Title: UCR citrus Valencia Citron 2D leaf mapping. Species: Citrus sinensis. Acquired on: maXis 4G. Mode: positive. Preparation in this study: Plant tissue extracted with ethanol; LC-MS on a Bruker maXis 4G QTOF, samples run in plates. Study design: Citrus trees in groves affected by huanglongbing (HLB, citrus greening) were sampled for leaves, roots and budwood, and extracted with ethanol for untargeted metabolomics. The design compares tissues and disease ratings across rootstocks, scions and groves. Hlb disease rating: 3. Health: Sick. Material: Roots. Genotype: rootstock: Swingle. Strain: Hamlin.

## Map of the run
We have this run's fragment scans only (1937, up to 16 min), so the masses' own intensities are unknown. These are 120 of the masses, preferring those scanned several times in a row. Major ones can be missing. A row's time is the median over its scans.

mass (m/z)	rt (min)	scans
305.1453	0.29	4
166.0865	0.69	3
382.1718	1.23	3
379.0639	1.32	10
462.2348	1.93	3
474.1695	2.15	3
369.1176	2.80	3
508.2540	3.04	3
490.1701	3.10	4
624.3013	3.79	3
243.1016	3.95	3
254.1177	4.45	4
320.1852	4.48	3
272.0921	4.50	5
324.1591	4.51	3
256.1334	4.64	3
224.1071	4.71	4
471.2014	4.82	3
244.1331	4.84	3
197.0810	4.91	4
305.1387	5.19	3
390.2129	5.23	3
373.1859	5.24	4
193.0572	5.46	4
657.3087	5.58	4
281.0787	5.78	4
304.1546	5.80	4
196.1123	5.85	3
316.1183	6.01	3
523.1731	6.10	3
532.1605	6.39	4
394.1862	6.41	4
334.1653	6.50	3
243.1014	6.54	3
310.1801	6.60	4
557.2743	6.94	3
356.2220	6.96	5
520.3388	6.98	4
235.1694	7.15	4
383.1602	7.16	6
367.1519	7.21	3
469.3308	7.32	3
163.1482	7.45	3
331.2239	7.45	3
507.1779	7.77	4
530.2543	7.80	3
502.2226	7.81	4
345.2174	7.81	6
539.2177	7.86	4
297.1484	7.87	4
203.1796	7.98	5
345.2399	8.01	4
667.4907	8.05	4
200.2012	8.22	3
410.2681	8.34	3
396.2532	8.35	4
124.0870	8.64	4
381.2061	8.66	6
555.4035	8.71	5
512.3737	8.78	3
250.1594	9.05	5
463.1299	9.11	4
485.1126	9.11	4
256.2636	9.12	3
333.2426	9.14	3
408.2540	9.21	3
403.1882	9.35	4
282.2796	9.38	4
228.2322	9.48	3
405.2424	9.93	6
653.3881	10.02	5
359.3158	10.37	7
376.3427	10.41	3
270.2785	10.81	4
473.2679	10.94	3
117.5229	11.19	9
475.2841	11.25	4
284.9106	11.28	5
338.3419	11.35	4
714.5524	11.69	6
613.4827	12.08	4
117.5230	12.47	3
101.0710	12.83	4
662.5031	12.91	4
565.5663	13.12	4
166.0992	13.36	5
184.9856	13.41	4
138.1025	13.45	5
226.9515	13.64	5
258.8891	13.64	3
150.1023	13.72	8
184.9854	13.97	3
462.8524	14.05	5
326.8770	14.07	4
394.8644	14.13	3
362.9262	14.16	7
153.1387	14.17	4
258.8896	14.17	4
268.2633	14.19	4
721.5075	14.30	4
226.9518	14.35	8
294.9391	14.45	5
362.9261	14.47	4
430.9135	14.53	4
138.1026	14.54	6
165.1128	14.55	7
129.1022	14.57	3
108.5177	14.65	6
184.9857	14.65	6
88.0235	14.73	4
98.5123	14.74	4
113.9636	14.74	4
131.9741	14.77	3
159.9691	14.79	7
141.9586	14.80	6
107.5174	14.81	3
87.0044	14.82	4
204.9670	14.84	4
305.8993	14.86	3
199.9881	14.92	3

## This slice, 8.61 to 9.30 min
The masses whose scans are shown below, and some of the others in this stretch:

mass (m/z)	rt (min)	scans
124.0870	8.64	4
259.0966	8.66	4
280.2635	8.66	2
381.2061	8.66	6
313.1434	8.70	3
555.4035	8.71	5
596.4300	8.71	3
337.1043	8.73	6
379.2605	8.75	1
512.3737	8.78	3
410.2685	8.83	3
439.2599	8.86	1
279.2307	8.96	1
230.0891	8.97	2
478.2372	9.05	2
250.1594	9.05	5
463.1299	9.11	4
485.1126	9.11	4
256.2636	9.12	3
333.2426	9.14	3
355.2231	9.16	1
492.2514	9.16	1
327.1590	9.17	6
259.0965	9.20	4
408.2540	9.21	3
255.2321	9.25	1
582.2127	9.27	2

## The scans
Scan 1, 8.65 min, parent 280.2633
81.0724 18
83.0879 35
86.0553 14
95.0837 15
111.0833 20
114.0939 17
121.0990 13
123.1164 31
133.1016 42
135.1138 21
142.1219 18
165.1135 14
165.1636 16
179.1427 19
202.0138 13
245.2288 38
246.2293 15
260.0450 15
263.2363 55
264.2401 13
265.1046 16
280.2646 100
Tentatively the lipid FA 18:2 amide (C18H33NO, [M+H]+). Some main peaks are unassigned, so the spectrum may be mixed.

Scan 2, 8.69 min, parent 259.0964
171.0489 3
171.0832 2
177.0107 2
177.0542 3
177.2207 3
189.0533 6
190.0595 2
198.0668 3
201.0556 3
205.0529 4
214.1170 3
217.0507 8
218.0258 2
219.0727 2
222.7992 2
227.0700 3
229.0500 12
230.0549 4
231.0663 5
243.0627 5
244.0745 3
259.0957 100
Ion C15H15O4+, likely [M+H]+ of C15H14O4; structure open. Confidence 0.76.
Structure candidates for C15H14O4 [M+H]+, most likely first:
  Ptaeroxylin, CC1=CCc2c(cc3oc(C)cc(=O)c3c2O)OC1: 0.04
  5-hydroxy-2,2,8-trimethylpyrano[2,3-f]chromen-10-one, Cc1cc(=O)c2c3c(c(O)cc2o1)C=CC(C)(C)O3: 0.04
  5-Methoxyseselin, COc1cc2c(c3oc(=O)ccc13)C=CC(C)(C)O2: 0.03
  none of these: 0.89
Assigned peaks:
  m/z 177.0542 C10H9O3+
  m/z 189.0533 C11H9O3+
  m/z 201.0556 C12H9O3+
  m/z 217.0507 C12H9O4+
  m/z 227.0700 C14H11O3+
  m/z 229.0500 C13H9O4+
  m/z 231.0663 C13H11O4+
  m/z 243.0627 C14H11O4+
  m/z 259.0957 C15H15O4+ precursor

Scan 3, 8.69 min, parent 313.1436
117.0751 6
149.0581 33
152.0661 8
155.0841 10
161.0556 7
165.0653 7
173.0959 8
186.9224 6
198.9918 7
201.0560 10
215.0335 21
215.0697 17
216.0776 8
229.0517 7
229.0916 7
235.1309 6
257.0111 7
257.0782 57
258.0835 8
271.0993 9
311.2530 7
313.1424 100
The ion is C19H21O4+. May be an in-source fragment. Confidence 0.98.
Assigned peaks:
  m/z 149.0581 C9H9O2+
  m/z 155.0841 C12H11+
  m/z 173.0959 C12H13O+
  m/z 201.0560 C12H9O3+
  m/z 215.0335 C12H7O4+
  m/z 215.0697 C13H11O3+
  m/z 257.0782 C15H13O4+
  m/z 313.1424 C19H21O4+ precursor

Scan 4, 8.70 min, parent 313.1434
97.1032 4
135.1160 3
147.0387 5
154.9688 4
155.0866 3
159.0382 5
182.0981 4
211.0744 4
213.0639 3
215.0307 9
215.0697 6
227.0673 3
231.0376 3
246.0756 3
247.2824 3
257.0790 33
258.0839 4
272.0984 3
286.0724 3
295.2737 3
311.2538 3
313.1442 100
Ion formula probably C19H21O4+. May be an in-source fragment. Confidence 0.84.
Assigned peaks:
  m/z 135.1160 C10H15+
  m/z 155.0866 C12H11+
  m/z 211.0744 C14H11O2+
  m/z 215.0697 C13H11O3+
  m/z 257.0790 C15H13O4+
  m/z 313.1442 C19H21O4+ precursor

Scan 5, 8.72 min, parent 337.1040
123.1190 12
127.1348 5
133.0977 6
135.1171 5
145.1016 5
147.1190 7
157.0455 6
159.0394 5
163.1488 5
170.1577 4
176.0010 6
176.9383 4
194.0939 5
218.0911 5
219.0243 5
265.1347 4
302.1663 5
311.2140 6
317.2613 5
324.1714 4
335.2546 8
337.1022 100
Fragments with one fitting formula: 145.1016 C11H13+, 135.1171 C10H15+.

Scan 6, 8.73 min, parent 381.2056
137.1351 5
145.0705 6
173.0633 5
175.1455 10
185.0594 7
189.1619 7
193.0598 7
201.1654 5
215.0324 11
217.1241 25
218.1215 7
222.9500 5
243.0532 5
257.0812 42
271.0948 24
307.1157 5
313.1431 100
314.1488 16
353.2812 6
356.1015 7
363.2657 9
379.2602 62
Ion C24H29O4+, likely [M+H]+ of C24H28O4; structure open. Confidence 0.81.
Structure candidates for C24H28O4 [M+H]+, most likely first:
  Ponfolin, C=CC(C)(C)Oc1c2c(c(C(C)(C)C=C)c3oc(=O)ccc13)OC(C)(C)C=C2: 0.34
  none of these: 0.66
Assigned peaks:
  m/z 185.0594 C12H9O2+
  m/z 189.1619 C14H21+
  m/z 201.1654 C15H21+
  m/z 215.0324 C12H7O4+
  m/z 217.1241 C14H17O2+
  m/z 257.0812 C15H13O4+
  m/z 271.0948 C16H15O4+
  m/z 313.1431 C19H21O4+

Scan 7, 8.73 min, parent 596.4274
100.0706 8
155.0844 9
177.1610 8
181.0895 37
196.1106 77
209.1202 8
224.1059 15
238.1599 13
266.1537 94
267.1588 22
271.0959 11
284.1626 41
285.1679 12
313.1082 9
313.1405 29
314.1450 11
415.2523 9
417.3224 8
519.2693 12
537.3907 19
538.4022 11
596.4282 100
Candidate ion formulas, none certain: C32H58N3O7+, score 0.11.

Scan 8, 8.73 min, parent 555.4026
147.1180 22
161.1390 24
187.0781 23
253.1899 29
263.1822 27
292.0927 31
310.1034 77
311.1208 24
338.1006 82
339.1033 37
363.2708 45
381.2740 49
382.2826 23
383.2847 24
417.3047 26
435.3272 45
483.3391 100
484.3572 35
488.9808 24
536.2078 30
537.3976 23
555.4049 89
Ion formula probably C35H55O5+. A better scan would help confirm this.

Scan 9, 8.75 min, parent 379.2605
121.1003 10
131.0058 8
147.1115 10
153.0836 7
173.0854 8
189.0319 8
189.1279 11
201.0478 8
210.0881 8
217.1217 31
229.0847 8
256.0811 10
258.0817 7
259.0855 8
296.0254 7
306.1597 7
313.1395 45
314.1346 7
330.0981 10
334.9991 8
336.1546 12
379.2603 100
Ion formula probably C24H36NaO2+. Another ion of the same compound would help confirm this.

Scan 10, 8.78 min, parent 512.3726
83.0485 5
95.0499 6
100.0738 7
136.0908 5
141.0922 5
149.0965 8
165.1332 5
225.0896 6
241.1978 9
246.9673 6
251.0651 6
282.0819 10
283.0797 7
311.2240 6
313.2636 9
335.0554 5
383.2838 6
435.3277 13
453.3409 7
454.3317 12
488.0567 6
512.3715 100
Ion formula probably C32H50NO4+. A better scan would help confirm this.

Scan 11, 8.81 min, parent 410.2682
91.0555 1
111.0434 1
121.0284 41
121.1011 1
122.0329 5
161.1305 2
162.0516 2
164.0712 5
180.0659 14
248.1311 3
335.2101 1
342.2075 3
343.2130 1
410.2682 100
Ion formula probably C26H36NO3+. Confidence 0.81.
Assigned peaks:
  m/z 121.0284 C7H5O2+
  m/z 164.0712 C9H10NO2+
  m/z 180.0659 C9H10NO3+
  m/z 342.2075 C21H28NO3+
  m/z 410.2682 C26H36NO3+ precursor

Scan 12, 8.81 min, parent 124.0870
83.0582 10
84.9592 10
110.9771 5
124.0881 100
The ion is C6H10N3+. A better scan would help confirm this.

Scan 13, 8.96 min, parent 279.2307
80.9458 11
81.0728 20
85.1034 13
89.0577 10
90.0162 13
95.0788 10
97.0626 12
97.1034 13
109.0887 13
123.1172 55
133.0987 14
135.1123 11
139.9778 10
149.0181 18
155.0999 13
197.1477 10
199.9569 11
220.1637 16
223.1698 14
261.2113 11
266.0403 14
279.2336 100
The ion is C18H31O2+. A better scan would help confirm this. Some main peaks are unassigned, so the spectrum may be mixed.

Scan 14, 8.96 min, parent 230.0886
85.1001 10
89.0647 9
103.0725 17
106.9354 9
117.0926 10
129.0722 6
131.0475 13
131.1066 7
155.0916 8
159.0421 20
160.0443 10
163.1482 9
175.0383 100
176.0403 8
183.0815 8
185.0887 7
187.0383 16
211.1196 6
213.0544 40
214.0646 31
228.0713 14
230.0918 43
Ion C14H13O3+, likely [M+H]+ of C14H12O3; structure open. What was isolated is the M+1 isotope of that ion. Confidence 0.79.

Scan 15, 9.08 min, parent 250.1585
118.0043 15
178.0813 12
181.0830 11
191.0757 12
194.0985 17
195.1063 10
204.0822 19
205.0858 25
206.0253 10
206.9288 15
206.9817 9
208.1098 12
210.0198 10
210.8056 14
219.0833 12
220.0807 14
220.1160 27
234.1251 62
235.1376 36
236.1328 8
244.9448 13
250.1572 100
Ion formula probably C18H20N+. Some main peaks are unassigned, so the spectrum may be mixed.

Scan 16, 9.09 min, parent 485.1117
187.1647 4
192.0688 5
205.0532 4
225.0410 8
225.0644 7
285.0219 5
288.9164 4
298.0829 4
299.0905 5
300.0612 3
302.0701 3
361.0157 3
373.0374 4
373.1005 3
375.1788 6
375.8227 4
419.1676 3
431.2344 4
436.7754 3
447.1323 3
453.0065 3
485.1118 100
Ion formula probably C23H21F3N2NaO3S+. Another ion of the same compound would help confirm this. Confidence 0.78.
Assigned peaks:
  m/z 192.0688 C7H14NO3S+
  m/z 361.0157 C18H8F3O3S+
  m/z 485.1118 C23H21F3N2NaO3S+ precursor

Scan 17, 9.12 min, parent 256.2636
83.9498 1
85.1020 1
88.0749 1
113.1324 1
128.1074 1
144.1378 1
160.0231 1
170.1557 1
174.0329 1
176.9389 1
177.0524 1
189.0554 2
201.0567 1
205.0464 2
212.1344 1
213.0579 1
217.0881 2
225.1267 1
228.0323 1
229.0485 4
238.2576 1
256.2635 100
Ion formula probably C16H34NO+.

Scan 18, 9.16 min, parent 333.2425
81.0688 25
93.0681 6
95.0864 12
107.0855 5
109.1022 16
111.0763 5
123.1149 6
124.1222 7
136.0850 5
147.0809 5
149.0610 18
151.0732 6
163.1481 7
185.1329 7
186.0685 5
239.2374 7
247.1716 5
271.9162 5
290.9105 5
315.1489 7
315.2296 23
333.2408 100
The ion is C21H33O3+.

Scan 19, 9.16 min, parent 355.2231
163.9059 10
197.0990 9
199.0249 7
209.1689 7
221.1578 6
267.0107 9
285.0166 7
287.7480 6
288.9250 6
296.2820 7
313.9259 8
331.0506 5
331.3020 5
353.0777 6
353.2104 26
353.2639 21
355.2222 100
Ion formula probably C21H32NaO3+. Another ion of the same compound would help confirm this.

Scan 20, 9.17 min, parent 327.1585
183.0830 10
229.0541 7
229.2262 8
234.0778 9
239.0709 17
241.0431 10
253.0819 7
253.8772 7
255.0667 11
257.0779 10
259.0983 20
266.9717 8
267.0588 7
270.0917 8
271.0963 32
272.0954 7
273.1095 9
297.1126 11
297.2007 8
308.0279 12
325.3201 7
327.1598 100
Ion C20H23O4+, likely [M+H]+ of C20H22O4; structure open.

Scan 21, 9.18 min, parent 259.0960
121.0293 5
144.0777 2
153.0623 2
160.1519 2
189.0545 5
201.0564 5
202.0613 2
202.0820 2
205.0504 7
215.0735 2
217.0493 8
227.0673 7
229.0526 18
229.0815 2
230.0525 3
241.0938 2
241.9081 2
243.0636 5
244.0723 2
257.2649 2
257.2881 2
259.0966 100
The ion is C15H15O4+. A better scan would help confirm this.

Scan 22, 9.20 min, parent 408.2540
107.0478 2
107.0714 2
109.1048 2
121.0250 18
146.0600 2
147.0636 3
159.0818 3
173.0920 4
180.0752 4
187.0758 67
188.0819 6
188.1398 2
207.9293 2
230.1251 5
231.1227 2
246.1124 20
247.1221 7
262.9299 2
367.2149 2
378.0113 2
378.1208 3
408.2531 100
Ion formula probably C26H34NO3+. A better scan would help confirm this. Confidence 0.77.
Assigned peaks:
  m/z 187.0758 C12H11O2+
  m/z 246.1124 C14H16NO3+
  m/z 408.2531 C26H34NO3+ precursor

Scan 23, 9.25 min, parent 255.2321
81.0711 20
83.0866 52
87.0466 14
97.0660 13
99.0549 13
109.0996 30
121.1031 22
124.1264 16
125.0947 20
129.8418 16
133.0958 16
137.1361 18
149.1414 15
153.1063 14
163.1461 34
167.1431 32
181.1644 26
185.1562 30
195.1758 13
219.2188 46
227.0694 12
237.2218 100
The ion is C16H31O2+.

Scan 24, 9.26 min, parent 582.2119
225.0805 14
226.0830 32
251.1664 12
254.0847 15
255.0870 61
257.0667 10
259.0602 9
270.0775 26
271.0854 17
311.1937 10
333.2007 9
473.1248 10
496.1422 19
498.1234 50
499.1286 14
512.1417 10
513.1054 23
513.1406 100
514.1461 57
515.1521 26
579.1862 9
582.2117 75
Ion formula probably C34H32NO8+. Confidence 0.66.
Assigned peaks:
  m/z 254.0847 C8H16NO8+
  m/z 255.0870 C12H15O6+
  m/z 257.0667 C11H13O7+
  m/z 259.0602 C14H11O5+
  m/z 270.0775 C15H12NO4+
  m/z 473.1248 C27H21O8+
  m/z 496.1422 C29H22NO7+
  m/z 514.1461 C29H24NO8+
  m/z 582.2117 C34H32NO8+ precursor

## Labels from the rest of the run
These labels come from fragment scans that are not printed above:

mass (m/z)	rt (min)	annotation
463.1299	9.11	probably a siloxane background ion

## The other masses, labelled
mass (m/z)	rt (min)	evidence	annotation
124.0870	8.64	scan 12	probably C6H10N3+
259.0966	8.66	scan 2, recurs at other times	probably C15H14O4 [M+H]+ (perhaps background, or a peak's tail)
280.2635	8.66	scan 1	tentatively FA 18:2 amide, C18H33NO [M+H]+ (the spectrum may be mixed)
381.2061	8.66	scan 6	probably C24H28O4 [M+H]+
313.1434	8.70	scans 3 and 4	C19H21O4+
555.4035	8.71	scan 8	tentatively C35H55O5+
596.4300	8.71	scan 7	unassigned
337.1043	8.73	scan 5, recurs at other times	unassigned (perhaps background, or a peak's tail)
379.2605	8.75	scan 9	tentatively C24H36NaO2+
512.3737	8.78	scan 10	tentatively C32H50NO4+
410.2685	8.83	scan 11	tentatively C26H36NO3+
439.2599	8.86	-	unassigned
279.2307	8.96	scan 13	probably C18H31O2+ (the spectrum may be mixed)
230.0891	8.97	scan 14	perhaps an isotope peak of C14H13O3+
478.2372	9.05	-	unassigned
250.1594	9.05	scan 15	tentatively C18H20N+ (the spectrum may be mixed)
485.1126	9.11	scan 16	tentatively C23H21F3N2NaO3S+
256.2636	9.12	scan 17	tentatively C16H34NO+
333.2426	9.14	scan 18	probably C21H33O3+
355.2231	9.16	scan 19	tentatively C21H32NaO3+
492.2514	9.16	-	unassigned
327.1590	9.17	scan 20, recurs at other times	probably C20H22O4 [M+H]+ (perhaps background, or a peak's tail)
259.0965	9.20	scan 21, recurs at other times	probably C15H15O4+ (perhaps background, or a peak's tail)
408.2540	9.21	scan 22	tentatively C26H34NO3+
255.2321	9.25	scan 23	probably C16H31O2+
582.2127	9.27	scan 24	tentatively C34H32NO8+